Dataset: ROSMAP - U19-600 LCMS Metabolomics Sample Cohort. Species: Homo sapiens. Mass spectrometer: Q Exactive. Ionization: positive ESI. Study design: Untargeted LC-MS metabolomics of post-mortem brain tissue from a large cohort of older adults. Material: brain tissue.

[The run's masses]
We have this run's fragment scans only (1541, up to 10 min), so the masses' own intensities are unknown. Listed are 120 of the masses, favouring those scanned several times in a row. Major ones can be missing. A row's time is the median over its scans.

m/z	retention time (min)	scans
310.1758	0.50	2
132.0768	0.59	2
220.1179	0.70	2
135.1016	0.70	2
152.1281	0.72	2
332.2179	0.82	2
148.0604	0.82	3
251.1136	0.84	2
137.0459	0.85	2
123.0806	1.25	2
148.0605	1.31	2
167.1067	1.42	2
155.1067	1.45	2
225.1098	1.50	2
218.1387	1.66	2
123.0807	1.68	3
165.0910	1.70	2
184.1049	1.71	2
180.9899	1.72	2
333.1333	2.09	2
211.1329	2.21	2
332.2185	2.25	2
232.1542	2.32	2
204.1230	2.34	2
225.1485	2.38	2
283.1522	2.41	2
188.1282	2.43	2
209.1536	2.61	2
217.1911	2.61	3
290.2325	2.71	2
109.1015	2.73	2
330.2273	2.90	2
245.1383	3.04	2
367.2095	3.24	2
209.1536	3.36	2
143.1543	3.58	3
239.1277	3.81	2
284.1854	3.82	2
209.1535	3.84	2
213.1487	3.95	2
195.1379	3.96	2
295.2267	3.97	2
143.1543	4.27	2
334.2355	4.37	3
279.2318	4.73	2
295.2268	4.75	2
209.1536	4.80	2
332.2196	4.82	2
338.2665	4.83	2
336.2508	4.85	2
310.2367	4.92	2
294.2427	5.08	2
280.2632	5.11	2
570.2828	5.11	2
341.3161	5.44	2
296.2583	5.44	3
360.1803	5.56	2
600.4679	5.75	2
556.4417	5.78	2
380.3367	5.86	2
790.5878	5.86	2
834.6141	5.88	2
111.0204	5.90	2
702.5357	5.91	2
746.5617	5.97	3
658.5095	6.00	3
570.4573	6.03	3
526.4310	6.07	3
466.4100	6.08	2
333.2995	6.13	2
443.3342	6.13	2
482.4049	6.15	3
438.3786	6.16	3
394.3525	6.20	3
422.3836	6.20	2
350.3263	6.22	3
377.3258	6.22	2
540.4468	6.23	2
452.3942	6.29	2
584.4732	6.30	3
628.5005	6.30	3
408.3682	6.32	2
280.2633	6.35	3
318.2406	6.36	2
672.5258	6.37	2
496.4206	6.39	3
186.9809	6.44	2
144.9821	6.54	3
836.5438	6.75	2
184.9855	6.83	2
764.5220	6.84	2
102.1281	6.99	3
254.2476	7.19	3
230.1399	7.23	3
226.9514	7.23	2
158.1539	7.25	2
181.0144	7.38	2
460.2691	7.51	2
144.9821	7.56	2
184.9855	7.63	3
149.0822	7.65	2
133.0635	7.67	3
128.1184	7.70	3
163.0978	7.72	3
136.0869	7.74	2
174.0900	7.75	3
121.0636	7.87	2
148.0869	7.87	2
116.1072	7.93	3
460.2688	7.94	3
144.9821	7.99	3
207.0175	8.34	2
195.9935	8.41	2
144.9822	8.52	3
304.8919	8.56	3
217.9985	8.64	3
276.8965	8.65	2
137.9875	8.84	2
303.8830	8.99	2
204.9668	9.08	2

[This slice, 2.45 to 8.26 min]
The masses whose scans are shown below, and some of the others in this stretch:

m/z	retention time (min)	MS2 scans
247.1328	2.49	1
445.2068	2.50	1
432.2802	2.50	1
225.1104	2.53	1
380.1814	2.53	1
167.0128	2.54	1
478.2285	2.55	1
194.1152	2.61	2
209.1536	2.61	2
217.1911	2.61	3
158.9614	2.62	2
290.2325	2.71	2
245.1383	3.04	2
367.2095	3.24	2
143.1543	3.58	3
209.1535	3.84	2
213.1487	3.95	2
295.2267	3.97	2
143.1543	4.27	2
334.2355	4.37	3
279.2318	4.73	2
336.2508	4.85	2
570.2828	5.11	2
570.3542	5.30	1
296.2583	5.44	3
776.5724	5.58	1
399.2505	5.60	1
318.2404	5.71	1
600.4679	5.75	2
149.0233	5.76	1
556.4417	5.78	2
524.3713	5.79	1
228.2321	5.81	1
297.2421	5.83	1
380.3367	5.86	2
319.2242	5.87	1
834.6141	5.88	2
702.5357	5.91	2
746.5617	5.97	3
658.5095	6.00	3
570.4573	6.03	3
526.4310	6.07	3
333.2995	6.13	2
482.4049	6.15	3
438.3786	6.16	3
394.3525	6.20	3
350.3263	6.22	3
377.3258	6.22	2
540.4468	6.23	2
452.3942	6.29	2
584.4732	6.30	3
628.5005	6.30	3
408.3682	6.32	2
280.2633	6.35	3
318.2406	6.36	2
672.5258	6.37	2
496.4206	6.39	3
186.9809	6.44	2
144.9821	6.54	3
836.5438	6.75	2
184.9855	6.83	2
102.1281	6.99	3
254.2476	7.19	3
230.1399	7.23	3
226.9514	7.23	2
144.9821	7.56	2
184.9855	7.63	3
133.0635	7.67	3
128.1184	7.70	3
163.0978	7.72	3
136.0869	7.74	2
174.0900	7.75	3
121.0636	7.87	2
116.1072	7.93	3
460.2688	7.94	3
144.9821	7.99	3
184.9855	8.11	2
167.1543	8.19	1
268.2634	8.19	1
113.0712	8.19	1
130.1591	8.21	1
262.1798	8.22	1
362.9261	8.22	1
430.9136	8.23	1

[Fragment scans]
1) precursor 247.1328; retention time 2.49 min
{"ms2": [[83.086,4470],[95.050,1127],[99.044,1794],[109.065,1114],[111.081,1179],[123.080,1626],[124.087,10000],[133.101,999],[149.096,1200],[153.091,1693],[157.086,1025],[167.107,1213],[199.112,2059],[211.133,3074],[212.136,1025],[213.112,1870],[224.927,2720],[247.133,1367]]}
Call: Tentative composition C15H19O3+.

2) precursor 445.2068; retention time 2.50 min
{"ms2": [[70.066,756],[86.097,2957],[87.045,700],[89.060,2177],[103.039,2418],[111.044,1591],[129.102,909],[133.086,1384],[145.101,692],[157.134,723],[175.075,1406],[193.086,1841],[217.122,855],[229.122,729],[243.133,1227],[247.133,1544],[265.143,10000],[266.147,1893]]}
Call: Mass differences fit C6H12O6 to 265.143. Small ions: 157.134 C8H17N2O+, 133.086 C6H13O3+, 129.102 C6H13N2O+, 111.044 C6H7O2+, 103.039 C4H7O3+, 89.060 C4H9O2+, 87.045 C4H7O2+, 86.097 C5H12N+. No confident formula. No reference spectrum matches.

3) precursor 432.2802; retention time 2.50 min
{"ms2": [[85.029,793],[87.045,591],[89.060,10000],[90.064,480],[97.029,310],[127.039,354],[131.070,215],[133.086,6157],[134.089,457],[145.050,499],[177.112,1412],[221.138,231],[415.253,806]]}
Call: Likely Nonaethylene glycol, OCCOCCOCCOCCOCCOCCOCCOCCOCCO (C18H38O10, [M+NH4]+). Confidence 0.87. Class: Organooxygen compounds.
Peaks:
  177.112: C8H17O4+
  145.050: C6H9O4+
  133.086: C6H13O3+
  89.060: C4H9O2+
  87.045: C4H7O2+
  85.029: C4H5O2+
Structure candidates for C18H38O10 [M+NH4]+, most likely first:
  Nonaethylene glycol, OCCOCCOCCOCCOCCOCCOCCOCCOCCO: 0.87
  not listed: 0.13

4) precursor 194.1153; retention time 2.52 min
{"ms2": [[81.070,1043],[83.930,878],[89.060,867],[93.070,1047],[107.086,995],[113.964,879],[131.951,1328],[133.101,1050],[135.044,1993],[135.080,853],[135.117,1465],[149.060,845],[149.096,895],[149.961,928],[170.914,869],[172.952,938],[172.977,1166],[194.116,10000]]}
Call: Small ions: 89.060 C4H9O2+, 81.070 C6H9+. No confident formula. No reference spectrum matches.

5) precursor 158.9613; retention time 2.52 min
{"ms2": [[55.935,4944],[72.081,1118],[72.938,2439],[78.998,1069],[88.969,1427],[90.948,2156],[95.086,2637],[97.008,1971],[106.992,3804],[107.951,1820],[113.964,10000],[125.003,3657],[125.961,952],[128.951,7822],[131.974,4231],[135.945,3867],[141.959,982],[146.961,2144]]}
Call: Likely salt cluster ion. Confidence 0.80.

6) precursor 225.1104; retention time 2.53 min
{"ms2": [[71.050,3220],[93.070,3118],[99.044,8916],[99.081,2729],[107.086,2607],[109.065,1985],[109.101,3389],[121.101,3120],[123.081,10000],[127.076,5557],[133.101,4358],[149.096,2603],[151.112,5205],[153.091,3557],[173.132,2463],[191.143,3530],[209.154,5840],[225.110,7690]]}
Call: Tentative composition C10H18NaO4+. The call may need more than this one scan. Confidence 0.56.
Peaks:
  225.110: precursor
  153.091: C9H13O2+
  151.112: C10H15O+
  149.096: C10H13O+
  133.101: C10H13+
  127.076: C7H11O2+ (loss of C3H7NaO2)
  123.081: C8H11O+
  121.101: C9H13+
  109.101: C8H13+
  109.065: C7H9O+
  107.086: C8H11+
  99.081: C6H11O+
  99.044: C5H7O2+
  93.070: C7H9+
  71.050: C4H7O+

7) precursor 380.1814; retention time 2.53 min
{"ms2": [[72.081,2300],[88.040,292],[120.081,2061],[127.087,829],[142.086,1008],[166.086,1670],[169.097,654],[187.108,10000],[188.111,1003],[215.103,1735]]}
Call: Tentatively Asp-Val-Phe, CC(C)C(NC(=O)C(N)CC(=O)O)C(=O)NC(Cc1ccccc1)C(=O)O or a related isomer (C18H25N3O6, [M+H]+). Confidence 0.68. Class: Polypeptides.
Peaks:
  215.103: C9H15N2O4+
  187.108: C8H15N2O3+
  169.097: C8H13N2O2+
  166.086: C9H12NO2+
  142.086: C7H12NO2+
  127.087: C6H11N2O+
  120.081: C8H10N+
  72.081: C4H10N+

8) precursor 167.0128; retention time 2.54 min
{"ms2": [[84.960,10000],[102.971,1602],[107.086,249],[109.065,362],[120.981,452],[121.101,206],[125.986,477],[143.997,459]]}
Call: Likely inorganic or metal-containing ion. Confidence 0.80.

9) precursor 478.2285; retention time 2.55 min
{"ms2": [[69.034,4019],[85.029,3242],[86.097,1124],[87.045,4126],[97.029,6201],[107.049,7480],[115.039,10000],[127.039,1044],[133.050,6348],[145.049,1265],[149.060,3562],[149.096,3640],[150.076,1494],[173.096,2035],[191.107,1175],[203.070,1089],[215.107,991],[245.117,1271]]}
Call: Tentatively CC(CCc1ccc(O)cc1)OC1OC(COC2OCC(O)(CO)C2O)C(O)C(O)C1O or a related isomer (C21H32O11, [M+NH4]+). Confidence 0.62. Class: Fatty Acyls.
Peaks:
  215.107: C14H15O2+
  203.070: C12H11O3+
  191.107: C12H15O2+
  173.096: C12H13O+
  150.076: C5H12NO4+
  149.096: C10H13O+
  149.060: C9H9O2+
  145.049: C6H9O4+
  133.050: C5H9O4+
  127.039: C6H7O3+
  115.039: C5H7O3+
  107.049: C7H7O+
  97.029: C5H5O2+
  87.045: C4H7O2+
  85.029: C4H5O2+
  69.034: C4H5O+

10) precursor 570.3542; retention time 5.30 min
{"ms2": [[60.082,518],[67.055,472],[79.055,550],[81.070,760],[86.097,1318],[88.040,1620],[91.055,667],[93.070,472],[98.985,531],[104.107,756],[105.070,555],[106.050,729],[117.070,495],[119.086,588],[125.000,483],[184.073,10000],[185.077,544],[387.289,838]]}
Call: Fragments are those of a lysophosphatidylcholine. Mass fits LPC 22:5, C30H52NO7P, as [M+H]+. Double-bond position and branching are not determined.
Peaks:
  387.289: C25H39O3+
  184.073: C5H15NO4P+
  125.000: C2H6O4P+
  119.086: C9H11+
  117.070: C9H9+
  106.050: C3H8NO3+
  105.070: C8H9+
  104.107: C5H14NO+
  98.985: H4O4P+
  93.070: C7H9+
  91.055: C7H7+
  88.040: C3H6NO2+
  86.097: C5H12N+
  81.070: C6H9+
  79.055: C6H7+
  67.055: C5H7+
  60.082: C3H10N+

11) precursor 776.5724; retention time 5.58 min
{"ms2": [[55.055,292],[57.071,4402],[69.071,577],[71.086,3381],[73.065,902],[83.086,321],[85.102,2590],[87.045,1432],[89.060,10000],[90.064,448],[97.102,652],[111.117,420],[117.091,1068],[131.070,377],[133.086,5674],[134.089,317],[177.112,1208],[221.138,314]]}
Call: Likely formula C38H78O14 ([M+NH4]+, ion C38H82NO14+). Confidence 0.93. Class: Organooxygen compounds.
Peaks:
  177.112: C8H17O4+
  133.086: C6H13O3+
  117.091: C6H13O2+
  111.117: C8H15+
  97.102: C7H13+
  89.060: C4H9O2+
  87.045: C4H7O2+
  85.102: C6H13+
  73.065: C4H9O+
  71.086: C5H11+
  69.071: C5H9+
  57.071: C4H9+
Structure candidates for C38H78O14 [M+NH4]+, most likely first:
  CCCCCCCCCCCCOCCOCCOCCOCCOCCOCCOCCOCCOCCOCCOCCOCCOCCO: 0.47
  not listed: 0.53

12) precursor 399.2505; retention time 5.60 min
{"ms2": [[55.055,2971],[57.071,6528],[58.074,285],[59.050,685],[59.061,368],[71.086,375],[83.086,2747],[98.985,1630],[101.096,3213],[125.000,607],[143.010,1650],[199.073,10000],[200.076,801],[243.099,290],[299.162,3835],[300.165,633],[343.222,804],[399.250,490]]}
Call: [M+H]+ of C18H39O7P: Tri(butoxyethyl)phosphate, CCCCOCCOP(=O)(OCCOCCCC)OCCOCCCC. Confidence 0.96. Class: Organic phosphoric acids and derivatives.
Peaks:
  399.250: precursor
  299.162: C12H28O6P+
  199.073: C6H16O5P+
  143.010: C2H8O5P+
  125.000: C2H6O4P+
  101.096: C6H13O+
  98.985: H4O4P+
  83.086: C6H11+
  59.050: C3H7O+
  57.071: C4H9+
  55.055: C4H7+
Structure candidates for C18H39O7P [M+H]+, most likely first:
  Tri(butoxyethyl)phosphate, CCCCOCCOP(=O)(OCCOCCCC)OCCOCCCC: 0.96
  not listed: 0.04

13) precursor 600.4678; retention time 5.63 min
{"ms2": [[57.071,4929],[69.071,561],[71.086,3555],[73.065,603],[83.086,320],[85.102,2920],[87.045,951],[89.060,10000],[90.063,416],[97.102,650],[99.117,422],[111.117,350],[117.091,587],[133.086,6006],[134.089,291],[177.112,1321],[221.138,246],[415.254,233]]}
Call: Level 2: Polidocanol | C30H62O10 | [M+NH4]+ | CCCCCCCCCCCCOCCOCCOCCOCCOCCOCCOCCOCCOCCO Branching and double-bond position are not determined by this spectrum. Belongs to Organic oxygen compounds / Organooxygen compounds.
Peaks:
  177.112: C8H17O4+
  133.086: C6H13O3+
  117.091: C6H13O2+
  111.117: C8H15+
  99.117: C7H15+
  97.102: C7H13+
  89.060: C4H9O2+
  87.045: C4H7O2+
  85.102: C6H13+
  83.086: C6H11+
  73.065: C4H9O+
  71.086: C5H11+
  69.071: C5H9+
  57.071: C4H9+

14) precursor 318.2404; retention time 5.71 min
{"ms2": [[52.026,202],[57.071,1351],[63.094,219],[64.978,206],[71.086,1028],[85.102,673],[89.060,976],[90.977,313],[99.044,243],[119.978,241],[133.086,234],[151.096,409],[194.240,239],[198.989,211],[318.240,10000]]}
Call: The ion is C18H33NNaO2+. Another ion of the same compound would help confirm this. Confidence 0.98.
Peaks:
  318.240: precursor
  99.044: C5H7O2+
  85.102: C6H13+
  71.086: C5H11+
  57.071: C4H9+

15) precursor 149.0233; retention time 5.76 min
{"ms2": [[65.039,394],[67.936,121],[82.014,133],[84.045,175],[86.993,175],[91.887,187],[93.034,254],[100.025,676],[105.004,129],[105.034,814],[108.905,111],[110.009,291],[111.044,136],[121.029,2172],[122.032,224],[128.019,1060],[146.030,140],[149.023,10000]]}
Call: The ion is C8H5O3+. Confidence 1.00.
Peaks:
  149.023: precursor
  121.029: C7H5O2+ (loss of CO)
  105.034: C7H5O+ (loss of CO2)
  93.034: C6H5O+ (loss of C2O2)
  65.039: C5H5+ (loss of C3O3)

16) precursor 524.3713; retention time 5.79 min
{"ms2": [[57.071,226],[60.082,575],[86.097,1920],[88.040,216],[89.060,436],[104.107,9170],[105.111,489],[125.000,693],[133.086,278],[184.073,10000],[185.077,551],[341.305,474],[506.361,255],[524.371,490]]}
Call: Level 3: LPC 18:0 | C26H54NO7P | [M+H]+. Branching and the place of the chain on the backbone are not determined.
Peaks:
  524.371: precursor
  341.305: C21H41O3+
  184.073: C5H15NO4P+
  125.000: C2H6O4P+
  104.107: C5H14NO+
  86.097: C5H12N+
  60.082: C3H10N+

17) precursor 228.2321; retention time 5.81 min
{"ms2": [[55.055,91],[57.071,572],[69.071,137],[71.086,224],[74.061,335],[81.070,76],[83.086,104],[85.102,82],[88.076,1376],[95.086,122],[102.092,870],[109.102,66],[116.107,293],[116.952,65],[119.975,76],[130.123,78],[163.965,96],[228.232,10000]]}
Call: Tetradecanamide, CCCCCCCCCCCCCC(N)=O or a close isomer (C14H29NO, [M+H]+). Confidence 0.93. Class: Fatty Acyls.
Peaks:
  228.232: precursor
  130.123: C7H16NO+ (loss of C7H14)
  116.107: C6H14NO+
  109.102: C8H13+
  102.092: C5H12NO+
  95.086: C7H11+
  88.076: C4H10NO+
  85.102: C6H13+
  83.086: C6H11+
  81.070: C6H9+
  74.061: C3H8NO+
  71.086: C5H11+
  69.071: C5H9+
  57.071: C4H9+
  55.055: C4H7+

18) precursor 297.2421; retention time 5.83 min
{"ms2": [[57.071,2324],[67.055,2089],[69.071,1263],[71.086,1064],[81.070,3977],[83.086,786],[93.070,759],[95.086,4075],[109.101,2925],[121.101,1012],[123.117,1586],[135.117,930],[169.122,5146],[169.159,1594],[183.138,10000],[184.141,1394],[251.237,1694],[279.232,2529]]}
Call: The ion is C18H33O3+. Confidence 1.00.
Peaks:
  279.232: C18H31O2+ (loss of H2O)
  251.237: C17H31O+ (loss of CH2O2)
  183.138: C11H19O2+
  169.159: C11H21O+
  169.122: C10H17O2+
  135.117: C10H15+
  123.117: C9H15+
  121.101: C9H13+
  109.101: C8H13+
  95.086: C7H11+
  93.070: C7H9+
  83.086: C6H11+
  81.070: C6H9+
  71.086: C5H11+
  69.071: C5H9+
  67.055: C5H7+
  57.071: C4H9+

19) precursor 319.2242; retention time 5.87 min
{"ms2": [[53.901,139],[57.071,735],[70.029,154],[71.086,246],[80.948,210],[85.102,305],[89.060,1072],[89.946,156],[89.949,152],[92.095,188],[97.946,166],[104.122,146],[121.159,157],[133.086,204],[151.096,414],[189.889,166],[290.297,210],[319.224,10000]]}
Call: Probably FA 18:2;O, C18H32O3, as [M+Na]+. Another ion of the same compound would help confirm this. Confidence 0.83.
Peaks:
  319.224: precursor
  85.102: C6H13+
  71.086: C5H11+
  57.071: C4H9+

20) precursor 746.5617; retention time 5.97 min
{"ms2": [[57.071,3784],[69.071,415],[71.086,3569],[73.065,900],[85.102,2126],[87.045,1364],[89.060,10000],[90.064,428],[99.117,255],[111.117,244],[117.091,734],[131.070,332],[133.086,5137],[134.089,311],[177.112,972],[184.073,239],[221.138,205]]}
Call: Likely formula C37H76O13 ([M+NH4]+, ion C37H80NO13+). Confidence 0.98. Class: Organooxygen compounds.
Peaks:
  177.112: C8H17O4+
  133.086: C6H13O3+
  117.091: C6H13O2+
  89.060: C4H9O2+
  87.045: C4H7O2+
  85.102: C6H13+
  73.065: C4H9O+
  71.086: C5H11+
  69.071: C5H9+
  57.071: C4H9+

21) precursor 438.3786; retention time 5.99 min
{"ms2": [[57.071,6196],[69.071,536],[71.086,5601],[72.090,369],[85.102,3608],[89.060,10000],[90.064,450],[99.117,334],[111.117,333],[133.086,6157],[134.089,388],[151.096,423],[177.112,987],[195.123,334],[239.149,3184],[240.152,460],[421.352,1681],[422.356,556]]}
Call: Likely formula C23H48O6 ([M+NH4]+, ion C23H52NO6+). Confidence 0.99.
Peaks:
  239.149: C10H23O6+
  151.096: C6H15O4+
  85.102: C6H13+
  71.086: C5H11+
  69.071: C5H9+
  57.071: C4H9+

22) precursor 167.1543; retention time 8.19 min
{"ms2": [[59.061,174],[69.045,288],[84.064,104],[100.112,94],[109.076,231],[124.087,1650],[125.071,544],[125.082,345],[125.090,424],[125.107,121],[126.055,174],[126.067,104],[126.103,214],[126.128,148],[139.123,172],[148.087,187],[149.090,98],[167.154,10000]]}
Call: Tentative composition C10H19N2+. The call may need more than this one scan.

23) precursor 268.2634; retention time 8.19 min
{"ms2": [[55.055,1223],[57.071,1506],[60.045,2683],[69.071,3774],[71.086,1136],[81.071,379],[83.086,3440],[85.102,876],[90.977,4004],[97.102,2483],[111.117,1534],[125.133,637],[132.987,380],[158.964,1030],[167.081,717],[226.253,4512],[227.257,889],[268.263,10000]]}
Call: Tentative composition C17H34NO+. Confidence 0.88.
Peaks:
  268.263: precursor
  226.253: C15H32N+ (loss of C2H2O)
  125.133: C9H17+
  111.117: C8H15+
  97.102: C7H13+
  85.102: C6H13+
  83.086: C6H11+
  81.071: C6H9+
  71.086: C5H11+
  69.071: C5H9+
  60.045: C2H6NO+
  57.071: C4H9+
  55.055: C4H7+

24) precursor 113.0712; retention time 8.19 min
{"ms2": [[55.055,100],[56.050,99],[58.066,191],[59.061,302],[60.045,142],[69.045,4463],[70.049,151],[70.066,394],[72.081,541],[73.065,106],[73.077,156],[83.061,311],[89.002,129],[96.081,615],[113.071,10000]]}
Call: Likely formula C5H8N2O ([M+H]+, ion C5H9N2O+). Confidence 0.83.
Peaks:
  113.071: precursor
  83.061: C4H7N2+ (loss of CH2O)
  70.066: C4H8N+ (loss of HNCO)
  69.045: C3H5N2+ (loss of C2H4O)
  59.061: C2H7N2+ (loss of C3H2O)
  58.066: C3H8N+ (loss of C2HNO)
Structure candidates for C5H8N2O [M+H]+, most likely first:
  OCCn1ccnc1: 0.28
  not listed: 0.72

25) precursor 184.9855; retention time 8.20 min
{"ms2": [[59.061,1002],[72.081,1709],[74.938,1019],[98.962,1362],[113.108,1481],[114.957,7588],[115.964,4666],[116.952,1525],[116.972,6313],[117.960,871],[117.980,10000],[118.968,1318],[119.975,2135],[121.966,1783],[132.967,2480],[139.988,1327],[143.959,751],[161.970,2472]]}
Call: Likely inorganic or metal-containing ion. A better scan would help confirm this. Confidence 0.78.

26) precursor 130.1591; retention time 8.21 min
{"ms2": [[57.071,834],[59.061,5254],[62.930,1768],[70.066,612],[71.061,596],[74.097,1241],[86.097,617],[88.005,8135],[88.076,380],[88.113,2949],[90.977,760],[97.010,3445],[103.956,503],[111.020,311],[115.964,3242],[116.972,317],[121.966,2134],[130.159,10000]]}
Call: The ion is C8H20N+. Some main peaks are unassigned, so the spectrum may be mixed.

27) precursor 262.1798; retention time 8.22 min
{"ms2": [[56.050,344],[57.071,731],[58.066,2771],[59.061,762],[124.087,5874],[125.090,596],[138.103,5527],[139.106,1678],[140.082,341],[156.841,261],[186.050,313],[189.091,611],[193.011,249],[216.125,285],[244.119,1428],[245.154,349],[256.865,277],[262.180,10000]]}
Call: The ion is C16H24NO2+. A better scan would help confirm this.

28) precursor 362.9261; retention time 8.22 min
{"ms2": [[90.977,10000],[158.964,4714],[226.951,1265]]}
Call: Likely salt cluster ion. Confidence 0.94.

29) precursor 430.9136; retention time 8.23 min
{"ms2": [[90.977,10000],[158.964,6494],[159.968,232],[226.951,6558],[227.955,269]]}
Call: Likely salt cluster ion. Confidence 0.84.

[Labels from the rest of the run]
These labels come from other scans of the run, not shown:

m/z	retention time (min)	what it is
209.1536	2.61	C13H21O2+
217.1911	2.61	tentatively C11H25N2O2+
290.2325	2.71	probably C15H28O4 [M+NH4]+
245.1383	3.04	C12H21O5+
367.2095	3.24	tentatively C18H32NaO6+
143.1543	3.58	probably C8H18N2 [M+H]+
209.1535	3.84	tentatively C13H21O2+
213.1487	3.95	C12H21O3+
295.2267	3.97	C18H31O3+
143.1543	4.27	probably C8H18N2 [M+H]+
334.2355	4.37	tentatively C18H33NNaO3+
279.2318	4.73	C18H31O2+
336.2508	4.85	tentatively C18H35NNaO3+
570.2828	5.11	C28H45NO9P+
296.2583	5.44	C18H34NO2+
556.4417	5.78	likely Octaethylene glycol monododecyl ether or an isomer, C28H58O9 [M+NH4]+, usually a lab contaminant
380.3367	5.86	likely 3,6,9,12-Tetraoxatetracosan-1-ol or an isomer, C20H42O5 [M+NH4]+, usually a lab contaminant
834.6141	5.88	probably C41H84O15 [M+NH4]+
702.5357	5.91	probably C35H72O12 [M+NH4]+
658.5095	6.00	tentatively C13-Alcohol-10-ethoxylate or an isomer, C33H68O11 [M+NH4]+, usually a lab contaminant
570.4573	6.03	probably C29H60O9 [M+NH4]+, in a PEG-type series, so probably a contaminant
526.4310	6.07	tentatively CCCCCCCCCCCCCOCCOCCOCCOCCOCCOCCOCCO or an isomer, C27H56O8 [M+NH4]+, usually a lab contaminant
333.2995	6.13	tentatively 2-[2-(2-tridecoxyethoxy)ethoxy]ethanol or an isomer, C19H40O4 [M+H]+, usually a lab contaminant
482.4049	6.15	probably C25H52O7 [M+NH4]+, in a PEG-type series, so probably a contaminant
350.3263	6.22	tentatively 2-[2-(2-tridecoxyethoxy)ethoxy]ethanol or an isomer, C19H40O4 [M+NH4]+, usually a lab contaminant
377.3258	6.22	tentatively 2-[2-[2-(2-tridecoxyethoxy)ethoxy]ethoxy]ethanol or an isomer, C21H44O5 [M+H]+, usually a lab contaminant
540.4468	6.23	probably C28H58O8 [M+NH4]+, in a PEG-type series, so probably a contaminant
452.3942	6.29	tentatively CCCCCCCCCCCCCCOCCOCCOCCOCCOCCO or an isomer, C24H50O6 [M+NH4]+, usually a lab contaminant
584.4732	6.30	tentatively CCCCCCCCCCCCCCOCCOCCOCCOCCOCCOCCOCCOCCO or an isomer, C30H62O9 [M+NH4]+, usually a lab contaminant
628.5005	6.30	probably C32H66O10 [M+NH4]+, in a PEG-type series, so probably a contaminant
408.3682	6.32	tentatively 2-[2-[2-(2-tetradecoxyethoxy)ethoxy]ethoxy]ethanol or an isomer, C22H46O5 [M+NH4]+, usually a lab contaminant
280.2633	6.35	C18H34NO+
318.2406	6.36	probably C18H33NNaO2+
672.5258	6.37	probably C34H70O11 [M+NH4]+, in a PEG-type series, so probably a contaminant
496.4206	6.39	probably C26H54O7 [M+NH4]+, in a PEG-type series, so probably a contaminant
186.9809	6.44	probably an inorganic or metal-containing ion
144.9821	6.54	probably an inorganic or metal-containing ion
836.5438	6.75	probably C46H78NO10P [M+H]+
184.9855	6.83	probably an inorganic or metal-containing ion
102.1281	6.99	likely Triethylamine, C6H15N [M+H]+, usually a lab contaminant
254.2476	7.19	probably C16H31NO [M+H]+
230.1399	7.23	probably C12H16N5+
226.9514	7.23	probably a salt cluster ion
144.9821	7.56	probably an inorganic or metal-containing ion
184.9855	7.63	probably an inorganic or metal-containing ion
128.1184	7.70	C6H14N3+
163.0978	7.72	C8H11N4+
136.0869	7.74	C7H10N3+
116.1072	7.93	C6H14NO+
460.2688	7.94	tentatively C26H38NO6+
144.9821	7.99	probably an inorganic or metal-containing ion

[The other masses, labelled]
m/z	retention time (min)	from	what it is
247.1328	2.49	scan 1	tentatively C15H19O3+
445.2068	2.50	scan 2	no label
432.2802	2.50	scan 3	likely Nonaethylene glycol, C18H38O10 [M+NH4]+, usually a lab contaminant
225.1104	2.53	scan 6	tentatively C10H18NaO4+
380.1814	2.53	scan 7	tentatively Asp-Val-Phe or an isomer, C18H25N3O6 [M+H]+
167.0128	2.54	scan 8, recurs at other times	probably an inorganic or metal-containing ion (perhaps background, or a peak's tail)
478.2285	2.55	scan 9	tentatively CC(CCc1ccc(O)cc1)OC1OC(COC2OCC(O)(CO)C2O)C(O)C(O)C1O or an isomer, C21H32O11 [M+NH4]+
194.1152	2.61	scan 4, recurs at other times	no label (perhaps background, or a peak's tail)
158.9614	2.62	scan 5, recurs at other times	probably a salt cluster ion (perhaps background, or a peak's tail)
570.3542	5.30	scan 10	LPC 22:5, C30H52NO7P [M+H]+
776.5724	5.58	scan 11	probably C38H78O14 [M+NH4]+, in a PEG-type series, so probably a contaminant
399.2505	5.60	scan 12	Tri(butoxyethyl)phosphate, C18H39O7P [M+H]+, usually a lab contaminant
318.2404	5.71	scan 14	probably C18H33NNaO2+
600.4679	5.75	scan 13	putatively Polidocanol or an isomer, C30H62O10 [M+NH4]+, usually a lab contaminant
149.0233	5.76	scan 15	C8H5O3+
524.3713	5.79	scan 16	LPC 18:0, C26H54NO7P [M+H]+
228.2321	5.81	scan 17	Tetradecanamide or an isomer, C14H29NO [M+H]+, usually a lab contaminant
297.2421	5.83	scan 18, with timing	probably [M+H]+ of the molecule that gives 319.2242 (likely FA 18:2;O)
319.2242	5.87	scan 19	likely FA 18:2;O, C18H32O3 [M+Na]+
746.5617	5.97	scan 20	probably C37H76O13 [M+NH4]+
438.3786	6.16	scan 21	probably C23H48O6 [M+NH4]+, in a PEG-type series, so probably a contaminant
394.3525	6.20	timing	probably [M+NH4]+ of the molecule that gives 377.3258 (C21H44O5), usually a lab contaminant
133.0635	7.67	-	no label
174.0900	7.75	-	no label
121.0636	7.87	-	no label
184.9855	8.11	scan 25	probably an inorganic or metal-containing ion
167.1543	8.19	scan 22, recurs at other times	tentatively C10H19N2+ (perhaps background, or a peak's tail)
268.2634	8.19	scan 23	tentatively C17H34NO+
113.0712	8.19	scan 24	probably C5H8N2O [M+H]+
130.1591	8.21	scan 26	probably C8H20N+ (the spectrum may be mixed)
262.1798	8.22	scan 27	probably C16H24NO2+
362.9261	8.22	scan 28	probably a salt cluster ion
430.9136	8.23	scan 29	probably a salt cluster ion

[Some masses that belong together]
- At 5.87 min, 2 masses probably come from one molecule, likely FA 18:2;O (C18H32O3): 319.2242 [M+Na]+ and 297.2421 [M+H]+.
- At 6.22 min, 2 masses probably come from one molecule, tentatively 2-[2-[2-(2-tridecoxyethoxy)ethoxy]ethoxy]ethanol or an isomer (C21H44O5), usually a lab contaminant: 377.3258 [M+H]+ and 394.3525 [M+NH4]+.